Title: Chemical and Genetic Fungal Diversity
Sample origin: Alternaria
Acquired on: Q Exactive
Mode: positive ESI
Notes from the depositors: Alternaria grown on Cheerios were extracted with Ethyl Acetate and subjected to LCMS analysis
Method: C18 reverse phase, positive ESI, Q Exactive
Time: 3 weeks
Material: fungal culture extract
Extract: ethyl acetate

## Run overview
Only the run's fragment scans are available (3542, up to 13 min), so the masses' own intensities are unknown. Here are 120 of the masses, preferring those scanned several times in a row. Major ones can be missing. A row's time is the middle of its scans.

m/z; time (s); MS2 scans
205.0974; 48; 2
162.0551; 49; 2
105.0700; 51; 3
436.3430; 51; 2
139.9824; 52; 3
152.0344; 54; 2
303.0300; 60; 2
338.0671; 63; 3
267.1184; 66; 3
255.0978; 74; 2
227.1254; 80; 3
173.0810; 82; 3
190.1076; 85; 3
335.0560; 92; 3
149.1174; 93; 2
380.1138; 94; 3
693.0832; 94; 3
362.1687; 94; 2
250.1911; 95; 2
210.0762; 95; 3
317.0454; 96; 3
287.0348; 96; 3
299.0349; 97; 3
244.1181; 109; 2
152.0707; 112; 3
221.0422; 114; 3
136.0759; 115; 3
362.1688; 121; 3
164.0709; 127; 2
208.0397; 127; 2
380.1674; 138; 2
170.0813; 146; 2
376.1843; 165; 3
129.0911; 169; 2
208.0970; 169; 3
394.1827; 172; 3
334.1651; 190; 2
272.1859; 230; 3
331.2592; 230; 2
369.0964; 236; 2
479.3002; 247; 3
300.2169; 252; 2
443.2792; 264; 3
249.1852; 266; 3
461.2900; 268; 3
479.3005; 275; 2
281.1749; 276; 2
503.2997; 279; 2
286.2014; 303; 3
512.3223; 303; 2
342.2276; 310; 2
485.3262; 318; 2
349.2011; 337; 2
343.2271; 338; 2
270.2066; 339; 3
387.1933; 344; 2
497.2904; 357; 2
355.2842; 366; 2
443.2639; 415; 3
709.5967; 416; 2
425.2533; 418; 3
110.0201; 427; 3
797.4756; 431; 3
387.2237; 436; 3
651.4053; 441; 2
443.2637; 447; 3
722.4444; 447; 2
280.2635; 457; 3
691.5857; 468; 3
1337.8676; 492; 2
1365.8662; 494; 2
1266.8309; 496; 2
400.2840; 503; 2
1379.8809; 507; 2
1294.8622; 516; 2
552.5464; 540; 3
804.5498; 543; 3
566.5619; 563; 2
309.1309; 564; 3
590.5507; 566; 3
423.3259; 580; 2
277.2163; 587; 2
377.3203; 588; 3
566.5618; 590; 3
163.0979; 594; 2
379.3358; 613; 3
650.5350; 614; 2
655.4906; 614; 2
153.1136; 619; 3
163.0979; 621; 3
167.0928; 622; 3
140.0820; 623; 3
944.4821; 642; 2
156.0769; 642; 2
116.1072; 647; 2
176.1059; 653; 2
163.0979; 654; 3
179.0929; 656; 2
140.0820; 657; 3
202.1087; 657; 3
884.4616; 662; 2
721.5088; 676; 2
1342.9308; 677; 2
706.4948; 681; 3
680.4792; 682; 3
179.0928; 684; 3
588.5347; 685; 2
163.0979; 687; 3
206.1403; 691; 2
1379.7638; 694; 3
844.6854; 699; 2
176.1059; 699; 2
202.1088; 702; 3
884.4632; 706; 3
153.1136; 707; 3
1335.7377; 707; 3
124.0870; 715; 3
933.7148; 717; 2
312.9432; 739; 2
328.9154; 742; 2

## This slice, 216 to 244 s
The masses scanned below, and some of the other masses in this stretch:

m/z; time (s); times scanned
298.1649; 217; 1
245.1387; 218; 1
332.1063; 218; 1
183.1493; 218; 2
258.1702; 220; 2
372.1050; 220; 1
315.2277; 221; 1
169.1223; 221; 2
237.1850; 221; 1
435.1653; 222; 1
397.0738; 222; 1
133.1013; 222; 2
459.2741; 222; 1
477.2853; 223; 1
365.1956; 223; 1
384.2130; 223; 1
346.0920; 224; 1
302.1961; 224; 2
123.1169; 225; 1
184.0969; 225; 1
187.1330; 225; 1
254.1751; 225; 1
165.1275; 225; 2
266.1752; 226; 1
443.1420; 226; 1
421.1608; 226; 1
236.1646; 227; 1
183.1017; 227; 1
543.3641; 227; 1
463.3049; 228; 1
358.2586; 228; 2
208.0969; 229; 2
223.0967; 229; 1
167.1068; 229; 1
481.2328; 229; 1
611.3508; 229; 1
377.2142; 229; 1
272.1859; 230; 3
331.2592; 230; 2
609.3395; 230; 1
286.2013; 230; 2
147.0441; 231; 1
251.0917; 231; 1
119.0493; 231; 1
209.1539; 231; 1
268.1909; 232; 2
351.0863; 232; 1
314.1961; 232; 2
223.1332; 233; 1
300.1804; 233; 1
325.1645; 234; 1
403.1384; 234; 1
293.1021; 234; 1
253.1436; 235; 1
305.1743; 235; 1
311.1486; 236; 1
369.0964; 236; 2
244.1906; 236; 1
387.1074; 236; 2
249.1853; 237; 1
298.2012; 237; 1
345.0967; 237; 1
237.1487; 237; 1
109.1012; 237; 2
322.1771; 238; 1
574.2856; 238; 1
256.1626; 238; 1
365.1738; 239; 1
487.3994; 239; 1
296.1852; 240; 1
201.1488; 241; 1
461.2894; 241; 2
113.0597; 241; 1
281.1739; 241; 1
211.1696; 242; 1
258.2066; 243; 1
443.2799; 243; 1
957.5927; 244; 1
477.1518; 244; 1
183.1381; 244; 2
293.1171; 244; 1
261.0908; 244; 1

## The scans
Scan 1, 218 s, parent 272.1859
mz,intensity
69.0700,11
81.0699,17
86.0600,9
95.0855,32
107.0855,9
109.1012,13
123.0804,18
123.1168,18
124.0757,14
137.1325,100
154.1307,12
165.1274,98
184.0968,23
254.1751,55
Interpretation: The ion is C14H26NO4+.
Assigned peaks:
- 69.0700: C5H9+
- 81.0699: C6H9+
- 86.0600: C4H8NO+
- 95.0855: C7H11+
- 107.0855: C8H11+
- 109.1012: C8H13+
- 123.0804: C8H11O+
- 124.0757: C7H10NO+
- 137.1325: C10H17+
- 165.1274: C11H17O+
- 184.0968: C9H14NO3+ loss of C5H12O
- 254.1751: C14H24NO3+ loss of H2O

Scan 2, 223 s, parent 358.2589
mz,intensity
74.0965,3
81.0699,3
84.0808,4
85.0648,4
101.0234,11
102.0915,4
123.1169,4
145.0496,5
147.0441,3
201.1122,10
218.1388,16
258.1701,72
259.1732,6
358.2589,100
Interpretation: Ion C19H36NO5+, likely [M+H]+ of C19H35NO5; structure open.
Assigned peaks:
- 74.0965: C4H12N+
- 81.0699: C6H9+
- 84.0808: C5H10N+
- 85.0648: C5H9O+
- 101.0234: C4H5O3+
- 102.0915: C5H12NO+
- 145.0496: C6H9O4+
- 147.0441: C9H7O2+
- 201.1122: C10H17O4+
- 218.1388: C10H20NO4+
- 258.1701: C13H24NO4+
- 358.2589: precursor
Possible structures for C19H35NO5 [M+H]+ (probability):
- CCCCOC(=O)CCC(=O)OCCN1C(C)(C)CC(O)CC1(C)C (in silico) (20%)
- CC(C)COC(=O)CCC(=O)OCCN1C(C)(C)CC(O)CC1(C)C (in silico) (3%)
- none of these (77%)

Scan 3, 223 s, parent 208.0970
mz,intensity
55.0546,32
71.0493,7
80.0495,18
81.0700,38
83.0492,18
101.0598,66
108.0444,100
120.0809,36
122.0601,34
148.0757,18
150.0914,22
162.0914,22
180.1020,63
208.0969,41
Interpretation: The ion is C11H14NO3+.
Assigned peaks:
- 55.0546: C4H7+
- 71.0493: C4H7O+
- 80.0495: C5H6N+
- 81.0700: C6H9+
- 83.0492: C5H7O+
- 101.0598: C5H9O2+
- 108.0444: C6H6NO+
- 120.0809: C8H10N+ loss of C3H4O3
- 122.0601: C7H8NO+ loss of C4H6O2
- 148.0757: C9H10NO+ loss of C2H4O2
- 150.0914: C9H12NO+ loss of C2H2O2
- 162.0914: C10H12NO+ loss of CH2O2
- 180.1020: C10H14NO2+ loss of CO
- 208.0969: precursor

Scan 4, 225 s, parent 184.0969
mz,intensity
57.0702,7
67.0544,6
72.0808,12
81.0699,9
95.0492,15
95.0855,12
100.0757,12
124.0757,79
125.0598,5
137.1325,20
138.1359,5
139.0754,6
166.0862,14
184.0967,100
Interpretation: The ion is C9H14NO3+.
Assigned peaks:
- 57.0702: C4H9+
- 67.0544: C5H7+
- 72.0808: C4H10N+
- 81.0699: C6H9+
- 95.0492: C6H7O+ loss of C3H7NO2
- 95.0855: C7H11+ loss of C2H3NO3
- 100.0757: C5H10NO+ loss of C4H4O2
- 124.0757: C7H10NO+ loss of C2H4O2
- 125.0598: C7H9O2+ loss of C2H5NO
- 139.0754: C8H11O2+ loss of CH3NO
- 166.0862: C9H12NO2+ loss of H2O
- 184.0967: precursor

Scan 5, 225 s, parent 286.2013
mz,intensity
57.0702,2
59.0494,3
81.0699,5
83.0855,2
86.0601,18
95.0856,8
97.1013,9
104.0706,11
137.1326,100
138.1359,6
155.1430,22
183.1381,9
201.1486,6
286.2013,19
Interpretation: The ion is C15H28NO4+.
Assigned peaks:
- 81.0699: C6H9+
- 86.0601: C4H8NO+
- 95.0856: C7H11+
- 97.1013: C7H13+
- 104.0706: C4H10NO2+
- 137.1326: C10H17+
- 155.1430: C10H19O+
- 183.1381: C11H19O2+
- 201.1486: C11H21O3+ loss of C4H7NO
- 286.2013: precursor

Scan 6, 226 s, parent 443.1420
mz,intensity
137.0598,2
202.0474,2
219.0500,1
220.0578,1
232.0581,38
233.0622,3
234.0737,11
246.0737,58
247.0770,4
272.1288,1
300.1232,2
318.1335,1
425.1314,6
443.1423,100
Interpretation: Ion C20H24N2NaO8+, likely [M+Na]+ of C20H24N2O8; structure open. Likely class: Carboxylic acids and derivatives. Another ion of the same compound would help confirm this.
Assigned peaks:
- 232.0581: C10H11NNaO4+
- 234.0737: C10H13NNaO4+
- 246.0737: C11H13NNaO4+
- 425.1314: C20H22N2NaO7+ loss of H2O
- 443.1423: precursor

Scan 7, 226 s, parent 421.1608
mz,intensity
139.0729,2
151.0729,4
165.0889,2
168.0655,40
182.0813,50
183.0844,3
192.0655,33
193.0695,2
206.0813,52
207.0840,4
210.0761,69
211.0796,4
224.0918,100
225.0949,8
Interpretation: Appears at about the same time as scan 6, and the two masses fit one molecule, C20H24N2O8, as [M+Na]+ there and [M+H]+ here. So this ion is probably C20H25N2O8+.
Assigned peaks:
- 168.0655: C8H10NO3+
- 182.0813: C9H12NO3+
- 192.0655: C10H10NO3+
- 206.0813: C11H12NO3+
- 210.0761: C10H12NO4+
- 224.0918: C11H14NO4+
Possible structures for C20H24N2O8 [M+H]+ (probability):
- Cc1[nH]c(Cc2[nH]cc(CCC(=O)O)c2CC(=O)O)c(CCC(=O)O)c1CC(=O)O (47%)
- none of these (53%)

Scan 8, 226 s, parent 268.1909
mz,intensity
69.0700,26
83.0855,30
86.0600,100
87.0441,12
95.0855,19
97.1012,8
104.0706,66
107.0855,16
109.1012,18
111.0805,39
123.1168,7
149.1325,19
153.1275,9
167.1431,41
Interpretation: The ion is C15H26NO3+.
Assigned peaks:
- 69.0700: C5H9+
- 83.0855: C6H11+
- 86.0600: C4H8NO+
- 87.0441: C4H7O2+
- 95.0855: C7H11+
- 97.1012: C7H13+
- 104.0706: C4H10NO2+
- 107.0855: C8H11+
- 109.1012: C8H13+
- 111.0805: C7H11O+
- 149.1325: C11H17+
- 153.1275: C10H17O+
- 167.1431: C11H19O+

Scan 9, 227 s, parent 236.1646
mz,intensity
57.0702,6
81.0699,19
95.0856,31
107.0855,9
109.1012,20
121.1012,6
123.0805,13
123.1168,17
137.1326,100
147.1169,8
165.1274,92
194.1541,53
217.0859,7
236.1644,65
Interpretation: The ion is C14H22NO2+.
Assigned peaks:
- 57.0702: C4H9+
- 81.0699: C6H9+
- 95.0856: C7H11+
- 107.0855: C8H11+
- 109.1012: C8H13+
- 123.0805: C8H11O+
- 137.1326: C10H17+ loss of C4H5NO2
- 147.1169: C11H15+ loss of C3H7NO2
- 165.1274: C11H17O+ loss of C3H5NO
- 194.1541: C12H20NO+ loss of C2H2O
- 236.1644: precursor

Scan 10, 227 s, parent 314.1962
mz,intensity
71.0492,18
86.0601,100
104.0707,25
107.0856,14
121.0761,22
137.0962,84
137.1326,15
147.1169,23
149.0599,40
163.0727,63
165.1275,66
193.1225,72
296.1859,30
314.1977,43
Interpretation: The ion is C16H28NO5+.
Assigned peaks:
- 71.0492: C4H7O+
- 86.0601: C4H8NO+
- 104.0707: C4H10NO2+
- 107.0856: C8H11+
- 137.0962: C9H13O+
- 137.1326: C10H17+
- 147.1169: C11H15+
- 149.0599: C9H9O2+
- 165.1275: C11H17O+
- 193.1225: C12H17O2+
- 296.1859: C16H26NO4+ loss of H2O
- 314.1977: precursor

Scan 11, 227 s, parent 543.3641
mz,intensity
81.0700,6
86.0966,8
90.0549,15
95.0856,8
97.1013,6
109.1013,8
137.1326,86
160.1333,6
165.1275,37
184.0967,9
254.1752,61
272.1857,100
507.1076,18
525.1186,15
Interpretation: The ion is C28H51N2O8+.
Assigned peaks:
- 81.0700: C6H9+
- 86.0966: C5H12N+
- 90.0549: C3H8NO2+
- 95.0856: C7H11+
- 97.1013: C7H13+
- 109.1013: C8H13+
- 137.1326: C10H17+
- 160.1333: C8H18NO2+
- 165.1275: C11H17O+
- 184.0967: C9H14NO3+
- 254.1752: C14H24NO3+
- 272.1857: C14H26NO4+

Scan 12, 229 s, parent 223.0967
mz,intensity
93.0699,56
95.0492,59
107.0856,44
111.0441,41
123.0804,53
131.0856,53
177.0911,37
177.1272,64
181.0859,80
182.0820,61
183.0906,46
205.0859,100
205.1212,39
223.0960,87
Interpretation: Ion C12H15O4+, likely [M+H]+ of C12H14O4; structure open.
Assigned peaks:
- 93.0699: C7H9+
- 95.0492: C6H7O+
- 107.0856: C8H11+
- 111.0441: C6H7O2+
- 123.0804: C8H11O+
- 131.0856: C10H11+ loss of C2H4O4
- 177.0911: C11H13O2+ loss of CH2O2
- 181.0859: C10H13O3+ loss of C2H2O
- 205.0859: C12H13O3+ loss of H2O
- 223.0960: precursor

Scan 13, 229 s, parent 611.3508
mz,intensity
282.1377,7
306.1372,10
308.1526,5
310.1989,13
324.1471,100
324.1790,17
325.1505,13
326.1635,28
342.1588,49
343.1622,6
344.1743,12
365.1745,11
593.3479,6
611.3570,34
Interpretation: Tentative composition C29H52N2NaO10+. Another ion of the same compound would help confirm this.
Assigned peaks:
- 310.1989: C15H29NNaO4+
- 324.1471: C19H20N2O3+•
- 324.1790: C15H27NNaO5+
- 611.3570: precursor

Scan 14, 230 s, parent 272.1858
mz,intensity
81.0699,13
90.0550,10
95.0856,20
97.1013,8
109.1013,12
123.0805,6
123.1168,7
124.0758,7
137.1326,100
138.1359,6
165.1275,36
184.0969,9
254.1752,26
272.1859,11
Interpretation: The ion is C14H26NO4+.
Assigned peaks:
- 81.0699: C6H9+
- 90.0550: C3H8NO2+
- 95.0856: C7H11+
- 97.1013: C7H13+
- 109.1013: C8H13+
- 123.0805: C8H11O+
- 124.0758: C7H10NO+
- 137.1326: C10H17+
- 165.1275: C11H17O+
- 184.0969: C9H14NO3+ loss of C5H12O
- 254.1752: C14H24NO3+ loss of H2O
- 272.1859: precursor

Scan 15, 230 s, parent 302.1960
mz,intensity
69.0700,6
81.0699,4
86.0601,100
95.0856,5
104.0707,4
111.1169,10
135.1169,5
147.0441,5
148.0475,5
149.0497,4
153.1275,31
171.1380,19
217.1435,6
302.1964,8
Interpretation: Ion C15H28NO5+, likely [M+H]+ of C15H27NO5; structure open. Likely class: Carboxylic acids and derivatives.
Assigned peaks:
- 69.0700: C5H9+
- 81.0699: C6H9+
- 86.0601: C4H8NO+
- 95.0856: C7H11+
- 104.0707: C4H10NO2+
- 111.1169: C8H15+
- 135.1169: C10H15+
- 147.0441: C9H7O2+
- 153.1275: C10H17O+
- 171.1380: C10H19O2+
- 217.1435: C11H21O4+ loss of C4H7NO
- 302.1964: precursor
Possible structures for C15H27NO5 [M+H]+ (probability):
- O=C(O)CCCCCCCCCC(=O)NCCCC(=O)O (in silico) (13%)
- none of these (87%)

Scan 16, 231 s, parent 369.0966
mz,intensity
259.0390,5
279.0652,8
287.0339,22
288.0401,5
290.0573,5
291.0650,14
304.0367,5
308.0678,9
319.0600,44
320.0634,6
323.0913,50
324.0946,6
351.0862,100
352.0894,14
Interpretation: Ion C20H17O7+, likely [M+H]+ of C20H16O7; structure open.
Assigned peaks:
- 279.0652: C17H11O4+ loss of C3H6O3
- 291.0650: C18H11O4+ loss of C2H6O3
- 319.0600: C19H11O5+
- 323.0913: C19H15O5+ loss of CH2O2
- 351.0862: C20H15O6+ loss of H2O

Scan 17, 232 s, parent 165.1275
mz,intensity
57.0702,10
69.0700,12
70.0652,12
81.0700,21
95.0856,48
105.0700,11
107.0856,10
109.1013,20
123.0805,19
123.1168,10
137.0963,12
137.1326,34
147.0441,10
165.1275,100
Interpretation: Level 4: C11H17O+.
Assigned peaks:
- 57.0702: C4H9+
- 69.0700: C5H9+ loss of C6H8O
- 81.0700: C6H9+ loss of C5H8O
- 95.0856: C7H11+ loss of C4H6O
- 105.0700: C8H9+ loss of C3H8O
- 107.0856: C8H11+ loss of C3H6O
- 109.1013: C8H13+ loss of C3H4O
- 123.0805: C8H11O+ loss of C3H6
- 137.0963: C9H13O+ loss of C2H4
- 137.1326: C10H17+ loss of CO
- 165.1275: precursor

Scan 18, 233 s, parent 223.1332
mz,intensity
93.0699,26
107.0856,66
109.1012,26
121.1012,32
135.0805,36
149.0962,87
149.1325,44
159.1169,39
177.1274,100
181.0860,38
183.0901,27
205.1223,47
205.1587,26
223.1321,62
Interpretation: The ion is C13H19O3+.
Assigned peaks:
- 93.0699: C7H9+
- 107.0856: C8H11+
- 109.1012: C8H13+
- 135.0805: C9H11O+ loss of C4H8O2
- 149.0962: C10H13O+ loss of C3H6O2
- 149.1325: C11H17+ loss of C2H2O3
- 159.1169: C12H15+ loss of CH2O2 + H2O
- 177.1274: C12H17O+ loss of CH2O2
- 181.0860: C10H13O3+ loss of C3H6
- 205.1223: C13H17O2+ loss of H2O
- 223.1321: precursor

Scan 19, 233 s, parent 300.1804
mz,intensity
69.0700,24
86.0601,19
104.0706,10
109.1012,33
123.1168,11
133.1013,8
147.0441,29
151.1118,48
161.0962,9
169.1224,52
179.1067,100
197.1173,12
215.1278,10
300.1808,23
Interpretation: The ion is C15H26NO5+.
Assigned peaks:
- 69.0700: C5H9+
- 86.0601: C4H8NO+
- 104.0706: C4H10NO2+
- 109.1012: C8H13+
- 133.1013: C10H13+
- 147.0441: C9H7O2+
- 151.1118: C10H15O+
- 161.0962: C11H13O+
- 169.1224: C10H17O2+
- 179.1067: C11H15O2+
- 197.1173: C11H17O3+
- 215.1278: C11H19O4+ loss of C4H7NO
- 300.1808: precursor

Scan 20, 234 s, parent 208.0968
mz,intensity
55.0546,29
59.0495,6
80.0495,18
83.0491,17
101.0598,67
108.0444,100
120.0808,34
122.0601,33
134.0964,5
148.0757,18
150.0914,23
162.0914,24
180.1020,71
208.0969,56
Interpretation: The ion is C11H14NO3+.
Assigned peaks:
- 55.0546: C4H7+
- 59.0495: C3H7O+
- 80.0495: C5H6N+
- 83.0491: C5H7O+
- 101.0598: C5H9O2+
- 108.0444: C6H6NO+
- 120.0808: C8H10N+ loss of C3H4O3
- 122.0601: C7H8NO+ loss of C4H6O2
- 134.0964: C9H12N+ loss of C2H2O3
- 148.0757: C9H10NO+ loss of C2H4O2
- 150.0914: C9H12NO+ loss of C2H2O2
- 162.0914: C10H12NO+ loss of CH2O2
- 180.1020: C10H14NO2+ loss of CO
- 208.0969: precursor
Possible structures (probability):
- 5-[2-formyl-5-(hydroxymethyl)pyrrol-1-yl]pentanoic acid, O=Cc1ccc(CO)n1CCCCC(=O)O as [M+H-H2O]+ (in silico) (6%)
- CC(C)C1C(=O)OCc2ccc(C=O)n21 as [M+H]+ (6%)
- CC(CC(=O)O)Cn1c(C=O)ccc1CO as [M+H-H2O]+ (in silico) (3%)
- none of these (85%)

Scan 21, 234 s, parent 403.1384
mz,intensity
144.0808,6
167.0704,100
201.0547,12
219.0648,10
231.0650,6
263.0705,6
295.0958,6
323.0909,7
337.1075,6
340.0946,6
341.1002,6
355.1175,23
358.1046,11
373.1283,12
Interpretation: The ion is C21H23O8+.
Assigned peaks:
- 167.0704: C9H11O3+
- 201.0547: C12H9O3+
- 219.0648: C12H11O4+
- 231.0650: C13H11O4+
- 295.0958: C18H15O4+
- 323.0909: C19H15O5+
- 337.1075: C20H17O5+
- 355.1175: C20H19O6+ loss of CH4O2
- 358.1046: C19H18O7+•
- 373.1283: C20H21O7+ loss of CH2O
Possible structures for C21H22O8 [M+H]+ (probability):
- COc1cc(C2Oc3c(OC)cc(C=CC(=O)O)cc3C2CO)cc(OC)c1O (19%)
- none of these (81%)

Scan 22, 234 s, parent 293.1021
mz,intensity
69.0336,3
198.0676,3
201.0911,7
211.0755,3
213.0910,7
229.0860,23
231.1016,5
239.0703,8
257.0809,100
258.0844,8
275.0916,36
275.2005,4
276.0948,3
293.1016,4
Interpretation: Level 3: C15H16O6 | [M+H]+ | Altenuene or isomer | COc1cc(O)c2c(c1)C1=CC(O)C(O)CC1(C)OC2=O. (Organoheterocyclic compounds > Benzopyrans).
Assigned peaks:
- 201.0911: C13H13O2+ loss of C2H4O4
- 211.0755: C14H11O2+
- 213.0910: C14H13O2+ loss of CH4O4
- 229.0860: C14H13O3+ loss of CH2O2 + H2O
- 231.1016: C14H15O3+ loss of CH2O3
- 239.0703: C15H11O3+ loss of 3 H2O
- 257.0809: C15H13O4+ loss of 2 H2O
- 275.0916: C15H15O5+ loss of H2O
- 293.1016: precursor

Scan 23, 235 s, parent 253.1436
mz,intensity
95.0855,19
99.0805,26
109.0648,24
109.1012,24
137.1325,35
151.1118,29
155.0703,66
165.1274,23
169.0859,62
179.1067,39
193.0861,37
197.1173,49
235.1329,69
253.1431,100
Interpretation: The ion is C14H21O4+.
Assigned peaks:
- 95.0855: C7H11+
- 99.0805: C6H11O+
- 109.0648: C7H9O+
- 109.1012: C8H13+
- 137.1325: C10H17+
- 151.1118: C10H15O+
- 155.0703: C8H11O3+ loss of C6H10O
- 165.1274: C11H17O+ loss of C3H4O3
- 169.0859: C9H13O3+ loss of C5H8O
- 179.1067: C11H15O2+ loss of C3H6O2
- 193.0861: C11H13O3+ loss of C3H8O
- 197.1173: C11H17O3+ loss of C3H4O
- 235.1329: C14H19O3+ loss of H2O
- 253.1431: precursor

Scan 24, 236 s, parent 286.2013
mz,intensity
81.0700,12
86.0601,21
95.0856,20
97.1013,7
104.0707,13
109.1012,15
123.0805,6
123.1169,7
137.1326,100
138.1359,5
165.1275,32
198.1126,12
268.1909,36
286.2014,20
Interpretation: The ion is C15H28NO4+.
Assigned peaks:
- 81.0700: C6H9+
- 86.0601: C4H8NO+
- 95.0856: C7H11+
- 97.1013: C7H13+
- 104.0707: C4H10NO2+
- 109.1012: C8H13+
- 123.0805: C8H11O+
- 137.1326: C10H17+
- 165.1275: C11H17O+
- 198.1126: C10H16NO3+ loss of C5H12O
- 268.1909: C15H26NO3+ loss of H2O
- 286.2014: precursor

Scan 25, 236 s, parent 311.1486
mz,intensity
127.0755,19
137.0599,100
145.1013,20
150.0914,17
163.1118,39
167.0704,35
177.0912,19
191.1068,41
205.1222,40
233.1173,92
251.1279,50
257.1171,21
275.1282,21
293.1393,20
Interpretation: The ion is C16H23O6+.
Assigned peaks:
- 127.0755: C7H11O2+
- 137.0599: C8H9O2+
- 145.1013: C11H13+
- 163.1118: C11H15O+
- 167.0704: C9H11O3+
- 177.0912: C11H13O2+
- 191.1068: C12H15O2+
- 205.1222: C13H17O2+
- 233.1173: C14H17O3+ loss of C2H6O3
- 251.1279: C14H19O4+ loss of C2H4O2
- 257.1171: C16H17O3+ loss of 3 H2O
- 275.1282: C16H19O4+ loss of 2 H2O
- 293.1393: C16H21O5+ loss of H2O

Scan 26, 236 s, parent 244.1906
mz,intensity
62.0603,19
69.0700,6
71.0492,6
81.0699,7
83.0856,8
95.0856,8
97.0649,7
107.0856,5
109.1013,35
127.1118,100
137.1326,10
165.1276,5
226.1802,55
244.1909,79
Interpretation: Tentative composition C13H26NO3+.
Assigned peaks:
- 62.0603: C2H8NO+
- 69.0700: C5H9+
- 71.0492: C4H7O+
- 81.0699: C6H9+
- 83.0856: C6H11+
- 95.0856: C7H11+
- 97.0649: C6H9O+
- 107.0856: C8H11+
- 109.1013: C8H13+
- 127.1118: C8H15O+
- 137.1326: C10H17+
- 165.1276: C11H17O+
- 226.1802: C13H24NO2+ loss of H2O
- 244.1909: precursor

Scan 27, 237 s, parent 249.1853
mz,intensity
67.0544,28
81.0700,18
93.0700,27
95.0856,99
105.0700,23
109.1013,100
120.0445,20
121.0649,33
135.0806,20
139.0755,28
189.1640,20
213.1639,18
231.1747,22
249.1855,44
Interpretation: Ion C16H25O2+, likely [M+H]+ of C16H24O2; structure open.
Assigned peaks:
- 67.0544: C5H7+
- 81.0700: C6H9+
- 93.0700: C7H9+
- 95.0856: C7H11+
- 105.0700: C8H9+
- 109.1013: C8H13+
- 121.0649: C8H9O+
- 135.0806: C9H11O+
- 139.0755: C8H11O2+
- 189.1640: C14H21+ loss of C2H4O2
- 213.1639: C16H21+ loss of 2 H2O
- 231.1747: C16H23O+ loss of H2O
- 249.1855: precursor

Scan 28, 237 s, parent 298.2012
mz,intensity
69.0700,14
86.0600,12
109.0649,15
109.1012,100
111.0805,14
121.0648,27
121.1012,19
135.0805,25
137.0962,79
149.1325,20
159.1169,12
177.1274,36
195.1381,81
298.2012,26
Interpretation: The ion is C16H28NO4+.
Assigned peaks:
- 69.0700: C5H9+
- 86.0600: C4H8NO+
- 109.0649: C7H9O+
- 109.1012: C8H13+
- 111.0805: C7H11O+
- 121.0648: C8H9O+
- 135.0805: C9H11O+
- 137.0962: C9H13O+
- 149.1325: C11H17+
- 159.1169: C12H15+
- 177.1274: C12H17O+
- 195.1381: C12H19O2+
- 298.2012: precursor

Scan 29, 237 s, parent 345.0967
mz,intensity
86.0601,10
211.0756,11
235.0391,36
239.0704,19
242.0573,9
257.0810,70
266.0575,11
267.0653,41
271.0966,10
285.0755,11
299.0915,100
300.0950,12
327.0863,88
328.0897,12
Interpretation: Ion C18H17O7+, likely [M+H]+ of C18H16O7; structure open.
Assigned peaks:
- 211.0756: C14H11O2+
- 239.0704: C15H11O3+
- 257.0810: C15H13O4+ loss of C3H4O3
- 266.0575: C16H10O4+•
- 267.0653: C16H11O4+ loss of C2H6O3
- 271.0966: C16H15O4+ loss of C2H2O3
- 285.0755: C16H13O5+ loss of C2H4O2
- 299.0915: C17H15O5+ loss of CH2O2
- 327.0863: C18H15O6+ loss of H2O
Possible structures for C18H16O7 [M+H]+ (probability):
- COc1cc(C=O)cc(-c2cc(C=CC(=O)O)cc(OC)c2O)c1O (23%)
- COC(=O)C(=Cc1ccc(O)c(O)c1)c1c(C=O)ccc(OC)c1O (3%)
- none of these (74%)

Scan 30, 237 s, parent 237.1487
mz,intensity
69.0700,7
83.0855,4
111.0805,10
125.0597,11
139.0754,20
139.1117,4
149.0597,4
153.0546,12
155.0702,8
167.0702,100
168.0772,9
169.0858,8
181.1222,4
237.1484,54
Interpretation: The ion is C14H21O3+. Likely class: Pyrans.
Assigned peaks:
- 69.0700: C5H9+
- 111.0805: C7H11O+
- 125.0597: C7H9O2+
- 139.0754: C8H11O2+ loss of C6H10O
- 149.0597: C9H9O2+ loss of C5H12O
- 153.0546: C8H9O3+ loss of C6H12
- 155.0702: C8H11O3+ loss of C6H10
- 167.0702: C9H11O3+ loss of C5H10
- 169.0858: C9H13O3+ loss of C5H8
- 181.1222: C11H17O2+ loss of C3H4O
- 237.1484: precursor

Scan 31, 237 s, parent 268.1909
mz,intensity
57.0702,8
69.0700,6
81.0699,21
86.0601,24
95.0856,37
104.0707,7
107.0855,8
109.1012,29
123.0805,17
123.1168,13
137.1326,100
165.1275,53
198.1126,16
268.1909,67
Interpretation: The ion is C15H26NO3+.
Assigned peaks:
- 57.0702: C4H9+
- 69.0700: C5H9+
- 81.0699: C6H9+
- 86.0601: C4H8NO+
- 95.0856: C7H11+
- 104.0707: C4H10NO2+
- 107.0855: C8H11+
- 109.1012: C8H13+
- 123.0805: C8H11O+
- 137.1326: C10H17+
- 165.1275: C11H17O+
- 198.1126: C10H16NO3+ loss of C5H10
- 268.1909: precursor

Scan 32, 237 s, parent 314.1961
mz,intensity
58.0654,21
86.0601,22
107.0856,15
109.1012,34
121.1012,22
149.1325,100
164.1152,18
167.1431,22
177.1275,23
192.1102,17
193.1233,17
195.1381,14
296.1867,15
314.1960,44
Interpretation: The ion is C16H28NO5+.
Assigned peaks:
- 58.0654: C3H8N+
- 86.0601: C4H8NO+
- 107.0856: C8H11+
- 109.1012: C8H13+
- 149.1325: C11H17+
- 167.1431: C11H19O+
- 177.1275: C12H17O+
- 193.1233: C12H17O2+
- 195.1381: C12H19O2+
- 296.1867: C16H26NO4+ loss of H2O
- 314.1960: precursor

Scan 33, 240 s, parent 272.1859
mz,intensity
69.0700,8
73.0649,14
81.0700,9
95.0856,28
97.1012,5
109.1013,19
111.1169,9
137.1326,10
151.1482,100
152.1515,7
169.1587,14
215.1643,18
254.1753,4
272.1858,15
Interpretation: The ion is C14H26NO4+. Likely class: Carboxylic acids and derivatives.
Assigned peaks:
- 69.0700: C5H9+
- 73.0649: C4H9O+
- 81.0700: C6H9+
- 95.0856: C7H11+
- 97.1012: C7H13+
- 109.1013: C8H13+
- 111.1169: C8H15+
- 137.1326: C10H17+
- 151.1482: C11H19+
- 169.1587: C11H21O+
- 215.1643: C12H23O3+ loss of C2H3NO
- 254.1753: C14H24NO3+ loss of H2O
- 272.1858: precursor

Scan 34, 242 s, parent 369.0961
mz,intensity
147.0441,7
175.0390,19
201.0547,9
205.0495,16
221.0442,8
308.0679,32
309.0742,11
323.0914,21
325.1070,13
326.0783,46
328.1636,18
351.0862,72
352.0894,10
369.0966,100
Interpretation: The ion is C20H17O7+.
Assigned peaks:
- 147.0441: C9H7O2+
- 175.0390: C10H7O3+
- 201.0547: C12H9O3+
- 205.0495: C11H9O4+
- 221.0442: C11H9O5+
- 308.0679: C18H12O5+•
- 323.0914: C19H15O5+ loss of CH2O2
- 325.1070: C19H17O5+ loss of CO2
- 326.0783: C18H14O6+•
- 351.0862: C20H15O6+ loss of H2O
- 369.0966: precursor

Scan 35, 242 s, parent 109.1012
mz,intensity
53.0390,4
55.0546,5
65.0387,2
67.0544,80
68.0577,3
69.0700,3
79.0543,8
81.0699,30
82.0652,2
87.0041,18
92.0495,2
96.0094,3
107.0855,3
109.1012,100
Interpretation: The ion is C8H13+.
Assigned peaks:
- 53.0390: C4H5+ loss of C4H8
- 55.0546: C4H7+ loss of C4H6
- 67.0544: C5H7+ loss of C3H6
- 79.0543: C6H7+ loss of C2H6
- 81.0699: C6H9+ loss of C2H4
- 109.1012: precursor

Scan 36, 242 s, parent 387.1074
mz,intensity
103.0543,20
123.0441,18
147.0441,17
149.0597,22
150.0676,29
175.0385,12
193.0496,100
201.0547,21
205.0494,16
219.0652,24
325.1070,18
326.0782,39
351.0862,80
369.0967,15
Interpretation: Ion C20H19O8+, likely [M+H]+ of C20H18O8; structure open.
Assigned peaks:
- 103.0543: C8H7+
- 123.0441: C7H7O2+
- 147.0441: C9H7O2+
- 149.0597: C9H9O2+
- 150.0676: C9H10O2+•
- 175.0385: C10H7O3+
- 193.0496: C10H9O4+
- 201.0547: C12H9O3+
- 205.0494: C11H9O4+
- 219.0652: C12H11O4+
- 325.1070: C19H17O5+ loss of CH2O3
- 326.0782: C18H14O6+•
- 351.0862: C20H15O6+ loss of 2 H2O
- 369.0967: C20H17O7+ loss of H2O
Possible structures for C20H18O8 [M+H]+ (probability):
- DCA-CC, COc1cc(C2Oc3c(OC)cc(C=CC(=O)O)cc3C2C(=O)O)ccc1O (9%)
- COc1cc(C=CC(=O)O)ccc1Oc1cc(C=CC(=O)O)cc(OC)c1O (4%)
- none of these (87%)

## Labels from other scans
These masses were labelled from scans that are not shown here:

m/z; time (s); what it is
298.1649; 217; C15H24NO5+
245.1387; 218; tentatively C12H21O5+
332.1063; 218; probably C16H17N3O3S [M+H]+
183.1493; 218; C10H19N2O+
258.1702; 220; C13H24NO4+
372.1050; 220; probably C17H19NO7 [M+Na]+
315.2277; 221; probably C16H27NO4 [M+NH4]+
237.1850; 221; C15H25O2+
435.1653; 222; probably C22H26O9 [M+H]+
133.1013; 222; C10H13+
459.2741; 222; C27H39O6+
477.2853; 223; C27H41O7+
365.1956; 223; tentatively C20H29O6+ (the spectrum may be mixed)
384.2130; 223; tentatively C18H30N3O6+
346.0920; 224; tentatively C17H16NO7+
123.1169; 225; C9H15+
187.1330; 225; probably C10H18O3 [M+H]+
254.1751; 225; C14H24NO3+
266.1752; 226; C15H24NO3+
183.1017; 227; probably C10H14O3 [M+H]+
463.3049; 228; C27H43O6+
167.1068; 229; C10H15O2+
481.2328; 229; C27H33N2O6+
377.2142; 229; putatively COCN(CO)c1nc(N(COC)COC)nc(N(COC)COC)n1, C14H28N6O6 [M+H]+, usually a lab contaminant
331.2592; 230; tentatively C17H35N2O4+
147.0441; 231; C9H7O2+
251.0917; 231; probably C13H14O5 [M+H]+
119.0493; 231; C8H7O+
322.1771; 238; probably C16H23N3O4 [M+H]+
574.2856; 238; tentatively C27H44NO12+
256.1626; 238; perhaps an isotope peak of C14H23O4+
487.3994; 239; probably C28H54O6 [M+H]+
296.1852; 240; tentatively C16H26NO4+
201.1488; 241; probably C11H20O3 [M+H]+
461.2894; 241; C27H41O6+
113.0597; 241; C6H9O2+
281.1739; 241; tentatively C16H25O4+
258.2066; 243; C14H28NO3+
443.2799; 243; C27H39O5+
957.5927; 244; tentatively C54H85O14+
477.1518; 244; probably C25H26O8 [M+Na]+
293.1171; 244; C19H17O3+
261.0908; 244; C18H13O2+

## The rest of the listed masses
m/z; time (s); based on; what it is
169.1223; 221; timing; probably [M+H-H2O]+ of the molecule that gives 187.1330 (C10H18O3)
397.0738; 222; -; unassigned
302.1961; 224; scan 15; probably C15H27NO5 [M+H]+
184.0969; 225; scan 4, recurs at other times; C9H14NO3+ (perhaps background, or a peak's tail)
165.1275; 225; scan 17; C11H17O+
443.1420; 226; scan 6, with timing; probably [M+Na]+ of the molecule that gives 421.1608 (C20H24N2O8)
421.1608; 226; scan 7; probably C20H24N2O8 [M+H]+
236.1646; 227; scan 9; C14H22NO2+
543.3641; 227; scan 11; C28H51N2O8+
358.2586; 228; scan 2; probably C19H35NO5 [M+H]+
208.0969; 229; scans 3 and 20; C11H14NO3+
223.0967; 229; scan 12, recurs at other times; probably C12H14O4 [M+H]+ (perhaps background, or a peak's tail)
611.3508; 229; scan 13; tentatively C29H52N2NaO10+
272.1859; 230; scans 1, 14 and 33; C14H26NO4+
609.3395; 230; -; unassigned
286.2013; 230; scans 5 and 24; C15H28NO4+
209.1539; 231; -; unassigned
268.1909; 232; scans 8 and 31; C15H26NO3+
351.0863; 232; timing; probably [M+H-2H2O]+ of the molecule that gives 387.1074 (C20H18O8)
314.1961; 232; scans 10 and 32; C16H28NO5+
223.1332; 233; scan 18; C13H19O3+
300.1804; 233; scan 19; C15H26NO5+
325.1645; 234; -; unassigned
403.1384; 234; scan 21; C21H23O8+
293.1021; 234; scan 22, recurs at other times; tentatively Altenuene or an isomer, C15H16O6 [M+H]+ (perhaps background, or a peak's tail)
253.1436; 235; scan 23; C14H21O4+
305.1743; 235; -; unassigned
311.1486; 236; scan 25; C16H23O6+
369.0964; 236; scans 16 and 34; probably C20H16O7 [M+H]+
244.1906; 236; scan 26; tentatively C13H26NO3+
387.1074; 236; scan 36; probably C20H18O8 [M+H]+
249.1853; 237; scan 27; probably C16H24O2 [M+H]+
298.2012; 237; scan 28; C16H28NO4+
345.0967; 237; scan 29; probably C18H16O7 [M+H]+
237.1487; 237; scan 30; C14H21O3+
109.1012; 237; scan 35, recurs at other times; C8H13+ (perhaps background, or a peak's tail)
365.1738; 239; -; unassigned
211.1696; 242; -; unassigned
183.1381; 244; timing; probably [M+H-H2O]+ of the molecule that gives 201.1488 (C11H20O3)

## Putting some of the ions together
- At 225 s, 2 masses probably come from one molecule, C10H18O3: 187.1330 [M+H]+ and 169.1223 [M+H-H2O]+.
- At 226 s, 2 masses probably come from one molecule, C20H24N2O8: 421.1608 [M+H]+ and 443.1420 [M+Na]+.
- At 236 s, 2 masses probably come from one molecule, C20H18O8: 387.1074 [M+H]+ and 351.0863 [M+H-2H2O]+.
- At 241 s, 2 masses probably come from one molecule, C11H20O3: 201.1488 [M+H]+ and 183.1381 [M+H-H2O]+.